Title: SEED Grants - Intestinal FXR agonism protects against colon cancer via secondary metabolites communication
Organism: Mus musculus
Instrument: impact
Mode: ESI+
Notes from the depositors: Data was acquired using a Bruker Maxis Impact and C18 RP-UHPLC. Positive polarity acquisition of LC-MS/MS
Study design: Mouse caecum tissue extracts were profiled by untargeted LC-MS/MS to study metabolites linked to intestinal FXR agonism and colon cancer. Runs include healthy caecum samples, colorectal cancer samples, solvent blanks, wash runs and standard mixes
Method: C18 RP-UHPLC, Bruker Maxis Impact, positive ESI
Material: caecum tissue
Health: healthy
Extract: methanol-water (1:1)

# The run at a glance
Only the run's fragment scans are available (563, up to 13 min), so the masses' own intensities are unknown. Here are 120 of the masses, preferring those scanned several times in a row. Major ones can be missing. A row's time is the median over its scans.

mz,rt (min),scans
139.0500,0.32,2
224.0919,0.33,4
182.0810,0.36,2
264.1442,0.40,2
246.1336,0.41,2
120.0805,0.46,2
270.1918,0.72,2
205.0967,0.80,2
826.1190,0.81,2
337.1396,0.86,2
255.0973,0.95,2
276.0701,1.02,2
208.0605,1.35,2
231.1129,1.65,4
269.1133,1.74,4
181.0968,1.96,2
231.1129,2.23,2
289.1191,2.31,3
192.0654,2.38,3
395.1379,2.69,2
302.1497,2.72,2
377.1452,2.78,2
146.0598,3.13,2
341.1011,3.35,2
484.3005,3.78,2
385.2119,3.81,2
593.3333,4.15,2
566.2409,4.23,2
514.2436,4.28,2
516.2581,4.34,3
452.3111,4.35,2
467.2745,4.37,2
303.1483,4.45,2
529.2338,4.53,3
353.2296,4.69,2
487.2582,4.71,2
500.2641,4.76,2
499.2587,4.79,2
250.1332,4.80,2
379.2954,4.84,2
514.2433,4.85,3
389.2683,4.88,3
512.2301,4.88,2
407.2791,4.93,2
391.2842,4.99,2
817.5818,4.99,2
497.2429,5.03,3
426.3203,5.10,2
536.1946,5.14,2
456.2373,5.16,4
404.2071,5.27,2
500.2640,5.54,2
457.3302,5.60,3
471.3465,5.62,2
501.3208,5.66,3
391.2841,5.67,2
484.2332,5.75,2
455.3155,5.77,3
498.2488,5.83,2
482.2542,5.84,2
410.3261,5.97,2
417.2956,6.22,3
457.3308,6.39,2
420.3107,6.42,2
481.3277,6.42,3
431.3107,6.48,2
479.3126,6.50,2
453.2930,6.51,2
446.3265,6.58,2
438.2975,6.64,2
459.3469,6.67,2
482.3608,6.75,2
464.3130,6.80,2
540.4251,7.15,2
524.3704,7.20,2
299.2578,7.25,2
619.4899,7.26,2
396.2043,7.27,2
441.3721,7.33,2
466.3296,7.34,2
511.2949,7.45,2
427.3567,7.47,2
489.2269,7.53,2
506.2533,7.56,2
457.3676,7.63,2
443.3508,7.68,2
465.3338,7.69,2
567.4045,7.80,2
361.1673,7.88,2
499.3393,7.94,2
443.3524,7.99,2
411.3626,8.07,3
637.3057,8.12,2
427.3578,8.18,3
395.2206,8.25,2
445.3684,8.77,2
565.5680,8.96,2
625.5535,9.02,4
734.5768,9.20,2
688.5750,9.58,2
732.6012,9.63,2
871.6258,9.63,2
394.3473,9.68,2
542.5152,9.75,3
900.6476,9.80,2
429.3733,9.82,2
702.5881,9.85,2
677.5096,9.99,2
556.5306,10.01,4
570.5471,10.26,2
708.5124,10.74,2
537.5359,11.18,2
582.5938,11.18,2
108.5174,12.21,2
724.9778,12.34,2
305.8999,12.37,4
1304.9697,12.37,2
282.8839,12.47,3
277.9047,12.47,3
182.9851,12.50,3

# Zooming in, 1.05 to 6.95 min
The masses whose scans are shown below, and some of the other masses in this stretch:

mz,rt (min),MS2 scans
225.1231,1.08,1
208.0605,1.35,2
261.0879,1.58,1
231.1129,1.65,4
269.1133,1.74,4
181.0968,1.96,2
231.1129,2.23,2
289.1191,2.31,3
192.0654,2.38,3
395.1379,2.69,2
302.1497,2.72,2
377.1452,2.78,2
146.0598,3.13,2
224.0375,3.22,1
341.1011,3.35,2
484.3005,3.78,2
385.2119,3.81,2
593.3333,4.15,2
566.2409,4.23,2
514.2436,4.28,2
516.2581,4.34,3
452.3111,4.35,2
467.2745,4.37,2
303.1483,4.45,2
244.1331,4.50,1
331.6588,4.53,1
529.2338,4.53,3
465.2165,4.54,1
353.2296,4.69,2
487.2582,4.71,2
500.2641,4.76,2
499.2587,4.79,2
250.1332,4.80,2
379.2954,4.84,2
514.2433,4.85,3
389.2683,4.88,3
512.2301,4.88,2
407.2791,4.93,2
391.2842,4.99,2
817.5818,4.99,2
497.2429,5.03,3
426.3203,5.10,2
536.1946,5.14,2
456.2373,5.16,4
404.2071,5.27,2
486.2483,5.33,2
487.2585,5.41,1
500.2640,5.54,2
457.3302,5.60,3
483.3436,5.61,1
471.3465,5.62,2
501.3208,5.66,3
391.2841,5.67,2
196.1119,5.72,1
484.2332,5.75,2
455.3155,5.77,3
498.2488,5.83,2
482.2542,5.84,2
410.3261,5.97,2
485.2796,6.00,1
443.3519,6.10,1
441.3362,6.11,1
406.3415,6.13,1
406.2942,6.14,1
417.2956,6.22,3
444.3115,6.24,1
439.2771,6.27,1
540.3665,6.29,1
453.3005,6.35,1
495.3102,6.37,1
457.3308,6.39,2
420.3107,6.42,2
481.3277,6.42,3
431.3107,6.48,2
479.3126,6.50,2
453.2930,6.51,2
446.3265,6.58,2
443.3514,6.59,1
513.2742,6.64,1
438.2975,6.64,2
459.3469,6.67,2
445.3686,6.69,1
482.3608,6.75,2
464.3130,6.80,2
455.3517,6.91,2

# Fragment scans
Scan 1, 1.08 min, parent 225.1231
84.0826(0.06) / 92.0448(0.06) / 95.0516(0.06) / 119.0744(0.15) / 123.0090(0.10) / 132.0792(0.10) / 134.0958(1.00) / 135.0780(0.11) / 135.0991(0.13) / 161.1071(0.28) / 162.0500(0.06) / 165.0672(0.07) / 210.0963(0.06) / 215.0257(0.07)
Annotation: Composition C11H17N2O3+; not identified further.
Annotated peaks:
  134.0958 C9H12N+ loss of C2H5NO3
  161.1071 C10H13N2+ loss of CH2O2 + H2O

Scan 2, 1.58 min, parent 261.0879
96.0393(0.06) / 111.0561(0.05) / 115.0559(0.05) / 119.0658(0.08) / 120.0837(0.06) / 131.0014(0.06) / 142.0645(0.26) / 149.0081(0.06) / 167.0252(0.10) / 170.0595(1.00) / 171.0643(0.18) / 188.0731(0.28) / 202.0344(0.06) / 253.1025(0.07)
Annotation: Fragments with one fitting formula: 142.0645 C10H8N+. Formula candidates: C13H13N2O4+, score 0.13.

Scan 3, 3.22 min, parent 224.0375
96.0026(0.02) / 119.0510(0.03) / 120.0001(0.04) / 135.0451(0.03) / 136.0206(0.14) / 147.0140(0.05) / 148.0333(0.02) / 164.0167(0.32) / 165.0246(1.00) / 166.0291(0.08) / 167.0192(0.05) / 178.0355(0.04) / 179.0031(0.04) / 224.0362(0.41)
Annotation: C10H10NO3S+; most likely C10H9NO3S as [M+H]+. No structure assigned.
Annotated peaks:
  136.0206 C7H6NS+ loss of C3H4O3
  164.0167 C8H6NOS+ loss of C2H4O2
  165.0246 C8H7NOS+•
  224.0362 precursor

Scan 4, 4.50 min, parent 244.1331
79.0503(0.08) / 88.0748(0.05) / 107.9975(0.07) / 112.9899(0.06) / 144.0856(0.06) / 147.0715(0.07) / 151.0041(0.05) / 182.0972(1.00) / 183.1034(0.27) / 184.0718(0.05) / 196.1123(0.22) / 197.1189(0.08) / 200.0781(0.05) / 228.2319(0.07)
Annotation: Best ion formula, uncertain: C15H18NO2+.

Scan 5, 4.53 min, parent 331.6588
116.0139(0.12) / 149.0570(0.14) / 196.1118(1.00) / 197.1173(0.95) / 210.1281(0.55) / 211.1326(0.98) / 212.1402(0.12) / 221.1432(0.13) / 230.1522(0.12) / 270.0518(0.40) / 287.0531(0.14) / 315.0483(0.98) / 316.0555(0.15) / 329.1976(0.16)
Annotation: Not annotated.

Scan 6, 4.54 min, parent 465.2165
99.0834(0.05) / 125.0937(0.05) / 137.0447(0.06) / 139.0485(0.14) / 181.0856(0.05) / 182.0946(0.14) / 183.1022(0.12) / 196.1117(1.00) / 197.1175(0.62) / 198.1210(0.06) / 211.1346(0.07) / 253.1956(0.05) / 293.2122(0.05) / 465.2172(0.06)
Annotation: Best ion formula, uncertain: C30H29N2O3+.
Annotated peaks:
  181.0856 C10H13O3+
  183.1022 C10H15O3+
  196.1117 C14H14N+
  197.1175 C11H17O3+
  465.2172 precursor

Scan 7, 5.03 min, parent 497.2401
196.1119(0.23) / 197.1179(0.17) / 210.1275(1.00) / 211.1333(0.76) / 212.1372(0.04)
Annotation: Formula candidates: C29H34N2NaO4+, score 0.10.

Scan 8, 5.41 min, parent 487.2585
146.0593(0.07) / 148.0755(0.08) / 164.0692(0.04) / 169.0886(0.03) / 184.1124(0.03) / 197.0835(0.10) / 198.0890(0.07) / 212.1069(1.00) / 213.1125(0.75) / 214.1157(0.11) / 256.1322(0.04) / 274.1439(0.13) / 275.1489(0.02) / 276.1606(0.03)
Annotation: Composition C30H35N2O4+; not identified further.
Annotated peaks:
  146.0593 C9H8NO+
  148.0755 C9H10NO+
  212.1069 C14H14NO+
  213.1125 C11H17O4+
  256.1322 C16H18NO2+
  274.1439 C16H20NO3+

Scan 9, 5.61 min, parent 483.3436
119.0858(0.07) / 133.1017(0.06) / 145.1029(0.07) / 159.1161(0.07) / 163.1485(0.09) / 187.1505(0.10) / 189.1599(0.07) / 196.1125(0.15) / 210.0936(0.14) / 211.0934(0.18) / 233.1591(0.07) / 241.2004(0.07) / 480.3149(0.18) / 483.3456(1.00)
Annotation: Best ion formula, uncertain: C29H48NaO4+. This ion alone may not settle the call.

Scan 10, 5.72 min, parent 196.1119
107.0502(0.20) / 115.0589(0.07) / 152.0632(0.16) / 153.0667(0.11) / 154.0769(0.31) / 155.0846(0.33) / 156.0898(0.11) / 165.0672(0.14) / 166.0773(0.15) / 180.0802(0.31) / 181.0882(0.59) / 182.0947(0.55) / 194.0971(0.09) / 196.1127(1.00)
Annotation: Composition C14H14N+; not identified further.
Annotated peaks:
  154.0769 C12H10+•
  155.0846 C12H11+ loss of C2H3N
  166.0773 C13H10+•
  180.0802 C13H10N+ loss of CH4
  181.0882 C13H11N+•
  196.1127 precursor

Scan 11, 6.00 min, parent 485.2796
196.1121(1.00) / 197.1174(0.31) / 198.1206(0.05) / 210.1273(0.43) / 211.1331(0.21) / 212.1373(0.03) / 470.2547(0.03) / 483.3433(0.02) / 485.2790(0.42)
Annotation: Best ion formula, uncertain: C31H37N2O3+.
Chance of each structure for C31H36N2O3 [M+H]+:
  CN(C)c1ccc(-c2ccc(CN(C(=O)C3CCCCC3)C(Cc3ccccc3)C(=O)O)cc2)cc1 (in silico) 12%
  not listed 88%
Annotated peaks:
  196.1121 C14H14N+
  210.1273 C15H16N+
  485.2790 precursor

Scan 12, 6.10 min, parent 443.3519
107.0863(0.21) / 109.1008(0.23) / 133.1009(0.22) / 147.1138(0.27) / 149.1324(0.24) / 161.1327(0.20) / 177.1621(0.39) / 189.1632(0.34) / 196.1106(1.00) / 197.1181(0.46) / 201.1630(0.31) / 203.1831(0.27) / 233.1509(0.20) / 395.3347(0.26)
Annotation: Composition C29H47O3+; not identified further.

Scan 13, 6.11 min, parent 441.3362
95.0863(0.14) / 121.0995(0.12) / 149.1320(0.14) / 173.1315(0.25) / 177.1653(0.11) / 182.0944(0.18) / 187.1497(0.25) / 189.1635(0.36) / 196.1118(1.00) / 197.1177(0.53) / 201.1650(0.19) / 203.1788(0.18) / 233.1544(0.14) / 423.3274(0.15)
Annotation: Composition C29H45O3+; not identified further. This scan alone may not settle the call.

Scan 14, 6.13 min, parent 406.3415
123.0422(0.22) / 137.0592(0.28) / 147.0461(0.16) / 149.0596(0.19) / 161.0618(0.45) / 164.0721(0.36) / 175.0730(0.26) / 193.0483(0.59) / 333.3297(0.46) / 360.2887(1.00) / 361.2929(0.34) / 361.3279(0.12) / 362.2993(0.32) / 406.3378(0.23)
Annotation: Best ion formula, uncertain: C24H44N3O2+. This scan alone may not settle the call.

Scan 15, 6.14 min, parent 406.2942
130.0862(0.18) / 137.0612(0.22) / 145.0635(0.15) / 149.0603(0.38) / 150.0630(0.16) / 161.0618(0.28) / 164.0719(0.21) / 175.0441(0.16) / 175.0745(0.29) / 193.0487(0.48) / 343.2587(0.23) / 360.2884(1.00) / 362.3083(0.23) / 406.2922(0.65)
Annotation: Best ion formula, uncertain: C24H40NO4+. This scan alone may not settle the call.

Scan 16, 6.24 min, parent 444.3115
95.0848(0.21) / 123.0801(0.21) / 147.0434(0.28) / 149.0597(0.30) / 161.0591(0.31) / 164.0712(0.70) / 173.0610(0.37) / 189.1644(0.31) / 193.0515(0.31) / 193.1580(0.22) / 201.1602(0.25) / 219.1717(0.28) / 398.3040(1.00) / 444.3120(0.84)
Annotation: Best ion formula, uncertain: C27H42NO4+.
Annotated peaks:
  95.0848 C7H11+
  123.0801 C8H11O+
  147.0434 C9H7O2+
  149.0597 C9H9O2+
  161.0591 C10H9O2+
  164.0712 C9H10NO2+
  189.1644 C14H21+
  193.0515 C13H7NO+•
  193.1580 C13H21O+
  398.3040 C26H40NO2+ loss of CH2O2
  444.3120 precursor

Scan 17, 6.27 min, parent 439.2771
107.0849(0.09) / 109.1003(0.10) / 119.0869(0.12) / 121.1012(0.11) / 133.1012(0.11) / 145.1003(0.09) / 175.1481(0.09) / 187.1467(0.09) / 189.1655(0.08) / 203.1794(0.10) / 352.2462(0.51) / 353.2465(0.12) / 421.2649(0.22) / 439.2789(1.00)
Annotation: Best ion formula, uncertain: C21H40N2NaO6+. This scan alone may not settle the call.
Annotated peaks:
  107.0849 C8H11+
  109.1003 C8H13+
  121.1012 C9H13+
  133.1012 C10H13+
  145.1003 C11H13+
  175.1481 C13H19+
  203.1794 C15H23+
  421.2649 C21H38N2NaO5+ loss of H2O
  439.2789 precursor

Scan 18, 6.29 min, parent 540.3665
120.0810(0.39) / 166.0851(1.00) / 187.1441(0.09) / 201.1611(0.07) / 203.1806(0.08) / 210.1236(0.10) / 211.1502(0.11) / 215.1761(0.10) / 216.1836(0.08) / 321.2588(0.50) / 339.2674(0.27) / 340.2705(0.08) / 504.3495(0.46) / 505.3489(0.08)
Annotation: [M+H]+ of C33H49NO5; probably Phe-DCA, CC(CCC(=O)NC(Cc1ccccc1)C(=O)O)C1CCC2C3CCC4CC(O)CCC4(C)C3CC(O)C12C or a near isomer. Class: Steroids and steroid derivatives. This scan alone may not settle the call.
Chance of each structure for C33H49NO5 [M+H]+:
  Phe-DCA, CC(CCC(=O)NC(Cc1ccccc1)C(=O)O)C1CCC2C3CCC4CC(O)CCC4(C)C3CC(O)C12C 29%
  Phenylalanine conjugated chenodeoxycholic acid, CC(CCC(=O)NC(Cc1ccccc1)C(=O)O)C1CCC2C3C(O)CC4CC(O)CCC4(C)C3CCC12C 7%
  not listed 64%
Annotated peaks:
  120.0810 C8H10N+
  166.0851 C9H12NO2+
  339.2674 C24H35O+

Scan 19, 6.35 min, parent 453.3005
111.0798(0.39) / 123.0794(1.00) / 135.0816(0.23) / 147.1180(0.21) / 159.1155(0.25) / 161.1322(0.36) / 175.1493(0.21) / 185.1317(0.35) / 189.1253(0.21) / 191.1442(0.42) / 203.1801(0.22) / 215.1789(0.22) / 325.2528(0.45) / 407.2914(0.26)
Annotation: C29H41O4+; most likely C29H40O4 as [M+H]+. No structure assigned. This scan alone may not settle the call.
Annotated peaks:
  111.0798 C7H11O+
  123.0794 C8H11O+
  161.1322 C12H17+
  185.1317 C14H17+
  203.1801 C15H23+
  215.1789 C16H23+
  325.2528 C23H33O+

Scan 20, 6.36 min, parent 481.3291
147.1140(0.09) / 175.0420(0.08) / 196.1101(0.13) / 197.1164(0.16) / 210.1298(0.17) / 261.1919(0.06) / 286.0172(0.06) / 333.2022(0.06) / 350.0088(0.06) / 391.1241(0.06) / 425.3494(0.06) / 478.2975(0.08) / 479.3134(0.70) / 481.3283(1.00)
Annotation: Composition C29H46NaO4+; not identified further. This ion alone may not settle the call.

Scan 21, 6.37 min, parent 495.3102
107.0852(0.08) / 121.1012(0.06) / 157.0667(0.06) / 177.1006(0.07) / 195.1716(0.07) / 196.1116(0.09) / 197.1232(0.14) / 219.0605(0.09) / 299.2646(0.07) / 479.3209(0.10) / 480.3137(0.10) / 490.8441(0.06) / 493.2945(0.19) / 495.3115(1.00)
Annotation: Fragments with one fitting formula: 121.1012 C9H13+, 107.0852 C8H11+.

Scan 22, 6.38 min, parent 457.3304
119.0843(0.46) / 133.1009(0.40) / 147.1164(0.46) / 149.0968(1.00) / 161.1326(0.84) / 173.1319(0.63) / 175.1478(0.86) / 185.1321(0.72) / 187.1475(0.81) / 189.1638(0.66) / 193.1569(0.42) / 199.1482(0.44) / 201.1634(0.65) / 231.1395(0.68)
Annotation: C29H45O4+; most likely C29H44O4 as [M+H]+. No structure assigned.
Chance of each structure for C29H44O4 [M+H]+:
  30-Norhederagenin, C=C1CCC2(C(=O)O)CCC3(C)C(=CCC4C5(C)CCC(O)C(C)(CO)C5CCC43C)C2C1 11%
  CC(C)=CCCC1=C2C(CC3(C)C2CC(O)C2C4(C)CCC(O)C(C)C4CCC23C)OC1=O 4%
  not listed 85%
Annotated peaks:
  133.1009 C10H13+
  147.1164 C11H15+
  149.0968 C10H13O+
  161.1326 C12H17+
  173.1319 C13H17+
  175.1478 C13H19+
  185.1321 C14H17+
  187.1475 C14H19+
  189.1638 C14H21+
  199.1482 C15H19+
  201.1634 C15H21+

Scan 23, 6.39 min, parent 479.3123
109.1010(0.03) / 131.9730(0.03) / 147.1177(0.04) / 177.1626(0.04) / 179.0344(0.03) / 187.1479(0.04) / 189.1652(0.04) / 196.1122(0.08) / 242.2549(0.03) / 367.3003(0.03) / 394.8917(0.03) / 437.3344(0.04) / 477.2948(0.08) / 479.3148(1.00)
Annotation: Best ion formula, uncertain: C29H44NaO4+. This scan alone may not settle the call.

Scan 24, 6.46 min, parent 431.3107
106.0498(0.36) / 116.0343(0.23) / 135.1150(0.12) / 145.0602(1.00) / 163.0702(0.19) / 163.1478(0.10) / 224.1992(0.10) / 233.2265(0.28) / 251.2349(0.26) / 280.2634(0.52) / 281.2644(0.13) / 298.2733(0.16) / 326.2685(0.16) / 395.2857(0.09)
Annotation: Tentatively N-3-hydroxy-13-methyl-hexadecanoyl glycyl-serine, CC(C)CCCCCCCCCCCC(O)CC(=O)NCC(=O)NC(CO)C(=O)O or a related isomer (C22H42N2O6, [M+H]+). Class: Carboxylic acids and derivatives.
Annotated peaks:
  106.0498 C3H8NO3+
  116.0343 C4H6NO3+
  145.0602 C5H9N2O3+
  163.0702 C5H11N2O4+
  163.1478 C12H19+
  233.2265 C17H29+
  280.2634 C18H34NO+
  298.2733 C18H36NO2+
  326.2685 C19H36NO3+

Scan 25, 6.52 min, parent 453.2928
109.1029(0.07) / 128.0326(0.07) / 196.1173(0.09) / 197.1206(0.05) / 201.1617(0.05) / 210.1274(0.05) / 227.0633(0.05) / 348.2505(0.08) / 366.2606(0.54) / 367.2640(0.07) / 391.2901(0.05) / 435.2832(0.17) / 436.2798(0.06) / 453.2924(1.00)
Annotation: Elutes with scan 24, and together they fit one molecule, C22H42N2O6, as [M+H]+ there and [M+Na]+ here. So this ion is probably C22H42N2NaO6+.
Chance of each structure for C22H42N2O6 [M+Na]+:
  N-3-hydroxy-13-methyl-hexadecanoyl glycyl-serine, CC(C)CCCCCCCCCCCC(O)CC(=O)NCC(=O)NC(CO)C(=O)O 13%
  not listed 87%
Annotated peaks:
  196.1173 C7H18NO5+
  210.1274 C15H16N+
  227.0633 C7H12N2NaO5+
  348.2505 C19H35NNaO3+
  366.2606 C19H37NNaO4+ loss of C3H5NO2
  435.2832 C22H40N2NaO5+ loss of H2O
  453.2924 precursor

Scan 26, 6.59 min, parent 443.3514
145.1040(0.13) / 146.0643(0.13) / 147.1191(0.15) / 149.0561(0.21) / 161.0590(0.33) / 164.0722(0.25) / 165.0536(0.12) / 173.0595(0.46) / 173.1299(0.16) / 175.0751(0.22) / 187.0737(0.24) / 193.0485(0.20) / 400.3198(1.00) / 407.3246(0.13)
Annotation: Best ion formula, uncertain: C29H47O3+. Some main peaks are unassigned, so the spectrum may be mixed.

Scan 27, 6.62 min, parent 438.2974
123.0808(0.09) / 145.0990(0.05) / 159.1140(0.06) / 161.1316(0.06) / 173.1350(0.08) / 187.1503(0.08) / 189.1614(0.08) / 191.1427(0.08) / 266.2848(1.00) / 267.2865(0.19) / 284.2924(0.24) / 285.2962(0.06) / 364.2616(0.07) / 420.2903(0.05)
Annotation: Tentatively the lipid LPE O-16:1 (C21H44NO6P, [M+H]+). This scan alone may not settle the call.
Annotated peaks:
  123.0808 C8H11O+
  161.1316 C12H17+
  191.1427 C13H19O+
  266.2848 C18H36N+
  364.2616 C18H39NO4P+ loss of C3H6O2

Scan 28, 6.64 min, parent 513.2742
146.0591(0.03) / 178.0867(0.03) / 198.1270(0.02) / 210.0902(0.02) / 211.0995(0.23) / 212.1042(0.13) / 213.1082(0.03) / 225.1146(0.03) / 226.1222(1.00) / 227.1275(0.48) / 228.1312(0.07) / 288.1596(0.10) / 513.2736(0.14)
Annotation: C32H37N2O4+; most likely C32H36N2O4 as [M+H]+. No structure assigned. This scan alone may not settle the call.
Annotated peaks:
  211.0995 C14H13NO+•
  212.1042 C11H16O4+•
  226.1222 C15H16NO+
  288.1596 C17H22NO3+
  513.2736 precursor

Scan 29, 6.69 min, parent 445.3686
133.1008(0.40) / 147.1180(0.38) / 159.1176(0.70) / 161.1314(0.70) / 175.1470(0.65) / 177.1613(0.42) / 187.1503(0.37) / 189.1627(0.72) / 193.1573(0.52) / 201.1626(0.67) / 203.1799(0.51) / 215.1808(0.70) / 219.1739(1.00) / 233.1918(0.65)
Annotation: Best ion formula, uncertain: C29H49O3+. This ion alone may not settle the call.
Annotated peaks:
  133.1008 C10H13+
  159.1176 C12H15+
  161.1314 C12H17+
  175.1470 C13H19+
  189.1627 C14H21+
  201.1626 C15H21+
  203.1799 C15H23+
  219.1739 C15H23O+

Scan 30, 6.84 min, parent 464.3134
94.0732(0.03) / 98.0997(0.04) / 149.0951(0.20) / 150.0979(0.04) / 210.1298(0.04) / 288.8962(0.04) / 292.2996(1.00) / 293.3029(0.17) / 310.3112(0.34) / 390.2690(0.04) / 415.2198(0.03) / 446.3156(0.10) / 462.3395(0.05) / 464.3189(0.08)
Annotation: Likely the lipid LPE O-18:2 (C23H46NO6P, [M+H]+).
Annotated peaks:
  149.0951 C10H13O+
  292.2996 C20H38N+
  310.3112 C20H40NO+

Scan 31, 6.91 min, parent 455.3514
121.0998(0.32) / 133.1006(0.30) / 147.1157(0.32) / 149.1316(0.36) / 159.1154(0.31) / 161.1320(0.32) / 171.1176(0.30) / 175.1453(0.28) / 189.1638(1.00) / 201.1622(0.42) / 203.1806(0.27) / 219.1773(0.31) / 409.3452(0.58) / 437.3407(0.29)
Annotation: Composition C30H47O3+; not identified further. Class: Prenol lipids.
Chance of each structure for C30H46O3 [M+H]+:
  3-Hydroxy-11-ursen-28,13-olide, CC1CCC23CCC4(C)C5(C)CCC6C(C)(C)C(O)CCC6(C)C5C=CC4(OC2=O)C3C1C 16%
  Betulonic acid, C=C(C)C1CCC2(C(=O)O)CCC3(C)C(CCC4C5(C)CCC(=O)C(C)(C)C5CCC43C)C12 3%
  not listed 81%
Annotated peaks:
  133.1006 C10H13+
  147.1157 C11H15+
  149.1316 C11H17+
  161.1320 C12H17+
  189.1638 C14H21+
  409.3452 C29H45O+ loss of CH2O2
  437.3407 C30H45O2+ loss of H2O

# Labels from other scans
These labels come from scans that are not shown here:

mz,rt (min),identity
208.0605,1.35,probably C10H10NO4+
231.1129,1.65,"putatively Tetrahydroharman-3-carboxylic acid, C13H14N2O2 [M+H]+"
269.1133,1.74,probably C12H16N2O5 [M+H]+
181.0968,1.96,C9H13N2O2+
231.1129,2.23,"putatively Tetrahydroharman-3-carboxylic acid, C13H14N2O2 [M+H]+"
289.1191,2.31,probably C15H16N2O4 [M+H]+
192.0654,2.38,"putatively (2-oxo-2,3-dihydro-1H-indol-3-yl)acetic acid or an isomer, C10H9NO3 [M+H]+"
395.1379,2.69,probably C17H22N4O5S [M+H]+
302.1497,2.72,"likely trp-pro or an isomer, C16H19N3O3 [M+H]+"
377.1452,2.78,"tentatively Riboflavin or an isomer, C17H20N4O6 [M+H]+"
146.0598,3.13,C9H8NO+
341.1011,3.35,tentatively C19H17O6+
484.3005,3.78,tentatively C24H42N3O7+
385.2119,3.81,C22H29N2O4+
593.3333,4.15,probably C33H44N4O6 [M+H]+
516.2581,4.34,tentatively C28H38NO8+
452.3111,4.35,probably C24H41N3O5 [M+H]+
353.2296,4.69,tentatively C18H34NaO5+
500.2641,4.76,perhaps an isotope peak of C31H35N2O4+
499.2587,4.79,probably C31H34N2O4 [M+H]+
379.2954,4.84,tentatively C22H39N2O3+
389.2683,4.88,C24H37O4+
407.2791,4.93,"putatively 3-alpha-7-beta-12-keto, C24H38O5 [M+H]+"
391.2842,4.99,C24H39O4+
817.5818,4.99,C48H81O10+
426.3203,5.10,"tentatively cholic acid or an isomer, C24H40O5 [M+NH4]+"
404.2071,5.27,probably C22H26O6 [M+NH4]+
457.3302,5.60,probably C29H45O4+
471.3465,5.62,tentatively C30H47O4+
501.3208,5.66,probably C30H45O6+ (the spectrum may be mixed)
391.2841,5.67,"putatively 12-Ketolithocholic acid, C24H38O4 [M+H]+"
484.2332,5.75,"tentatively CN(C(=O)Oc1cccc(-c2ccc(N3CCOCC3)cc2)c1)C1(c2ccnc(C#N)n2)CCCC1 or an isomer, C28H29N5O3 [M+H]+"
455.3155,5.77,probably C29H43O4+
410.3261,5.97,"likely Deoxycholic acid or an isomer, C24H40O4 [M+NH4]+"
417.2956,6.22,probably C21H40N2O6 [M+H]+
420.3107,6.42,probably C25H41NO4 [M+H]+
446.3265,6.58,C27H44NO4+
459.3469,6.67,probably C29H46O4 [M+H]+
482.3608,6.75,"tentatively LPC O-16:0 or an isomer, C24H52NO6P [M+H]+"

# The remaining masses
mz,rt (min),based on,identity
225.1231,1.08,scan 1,C11H17N2O3+
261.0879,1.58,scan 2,unlabelled
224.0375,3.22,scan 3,probably C10H9NO3S [M+H]+
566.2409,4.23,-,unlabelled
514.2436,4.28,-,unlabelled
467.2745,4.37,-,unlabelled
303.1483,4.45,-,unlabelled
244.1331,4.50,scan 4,tentatively C15H18NO2+
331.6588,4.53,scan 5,unlabelled
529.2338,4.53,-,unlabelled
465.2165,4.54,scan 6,tentatively C30H29N2O3+
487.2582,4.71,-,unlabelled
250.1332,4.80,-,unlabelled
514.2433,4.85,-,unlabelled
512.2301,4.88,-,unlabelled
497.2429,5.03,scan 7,unlabelled
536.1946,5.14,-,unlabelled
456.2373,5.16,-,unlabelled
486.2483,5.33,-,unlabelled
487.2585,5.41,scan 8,C30H35N2O4+
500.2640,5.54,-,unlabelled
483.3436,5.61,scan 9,tentatively C29H48NaO4+
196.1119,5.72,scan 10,C14H14N+
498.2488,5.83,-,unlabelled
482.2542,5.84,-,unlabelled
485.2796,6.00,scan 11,tentatively C31H37N2O3+
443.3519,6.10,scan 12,probably C29H47O3+
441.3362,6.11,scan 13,probably C29H45O3+
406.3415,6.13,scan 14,tentatively C24H44N3O2+
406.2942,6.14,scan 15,tentatively C24H40NO4+
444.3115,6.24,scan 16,tentatively C27H42NO4+
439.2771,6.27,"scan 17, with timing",probably [M+Na]+ of the molecule that gives 417.2956 (C21H40N2O6)
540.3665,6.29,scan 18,"likely Phe-DCA or an isomer, C33H49NO5 [M+H]+"
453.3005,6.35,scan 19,probably C29H40O4 [M+H]+
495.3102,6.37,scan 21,unlabelled
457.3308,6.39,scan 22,probably C29H44O4 [M+H]+
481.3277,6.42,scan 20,probably C29H46NaO4+
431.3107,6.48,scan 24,"tentatively N-3-hydroxy-13-methyl-hexadecanoyl glycyl-serine or an isomer, C22H42N2O6 [M+H]+"
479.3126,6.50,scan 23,tentatively C29H44NaO4+
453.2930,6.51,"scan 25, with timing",probably [M+Na]+ of the molecule that gives 431.3107 (C22H42N2O6)
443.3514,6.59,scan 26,tentatively C29H47O3+ (the spectrum may be mixed)
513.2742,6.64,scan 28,probably C32H36N2O4 [M+H]+
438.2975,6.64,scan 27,"tentatively LPE O-16:1, C21H44NO6P [M+H]+"
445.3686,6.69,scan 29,tentatively C29H49O3+
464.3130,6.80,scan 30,"likely LPE O-18:2, C23H46NO6P [M+H]+"
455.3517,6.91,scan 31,C30H47O3+

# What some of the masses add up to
- At 6.22 min, 2 masses probably come from one molecule, C21H40N2O6: 417.2956 [M+H]+ and 439.2771 [M+Na]+.
- At 6.48 min, 2 masses probably come from one molecule, tentatively N-3-hydroxy-13-methyl-hexadecanoyl glycyl-serine or an isomer (C22H42N2O6): 431.3107 [M+H]+ and 453.2930 [M+Na]+.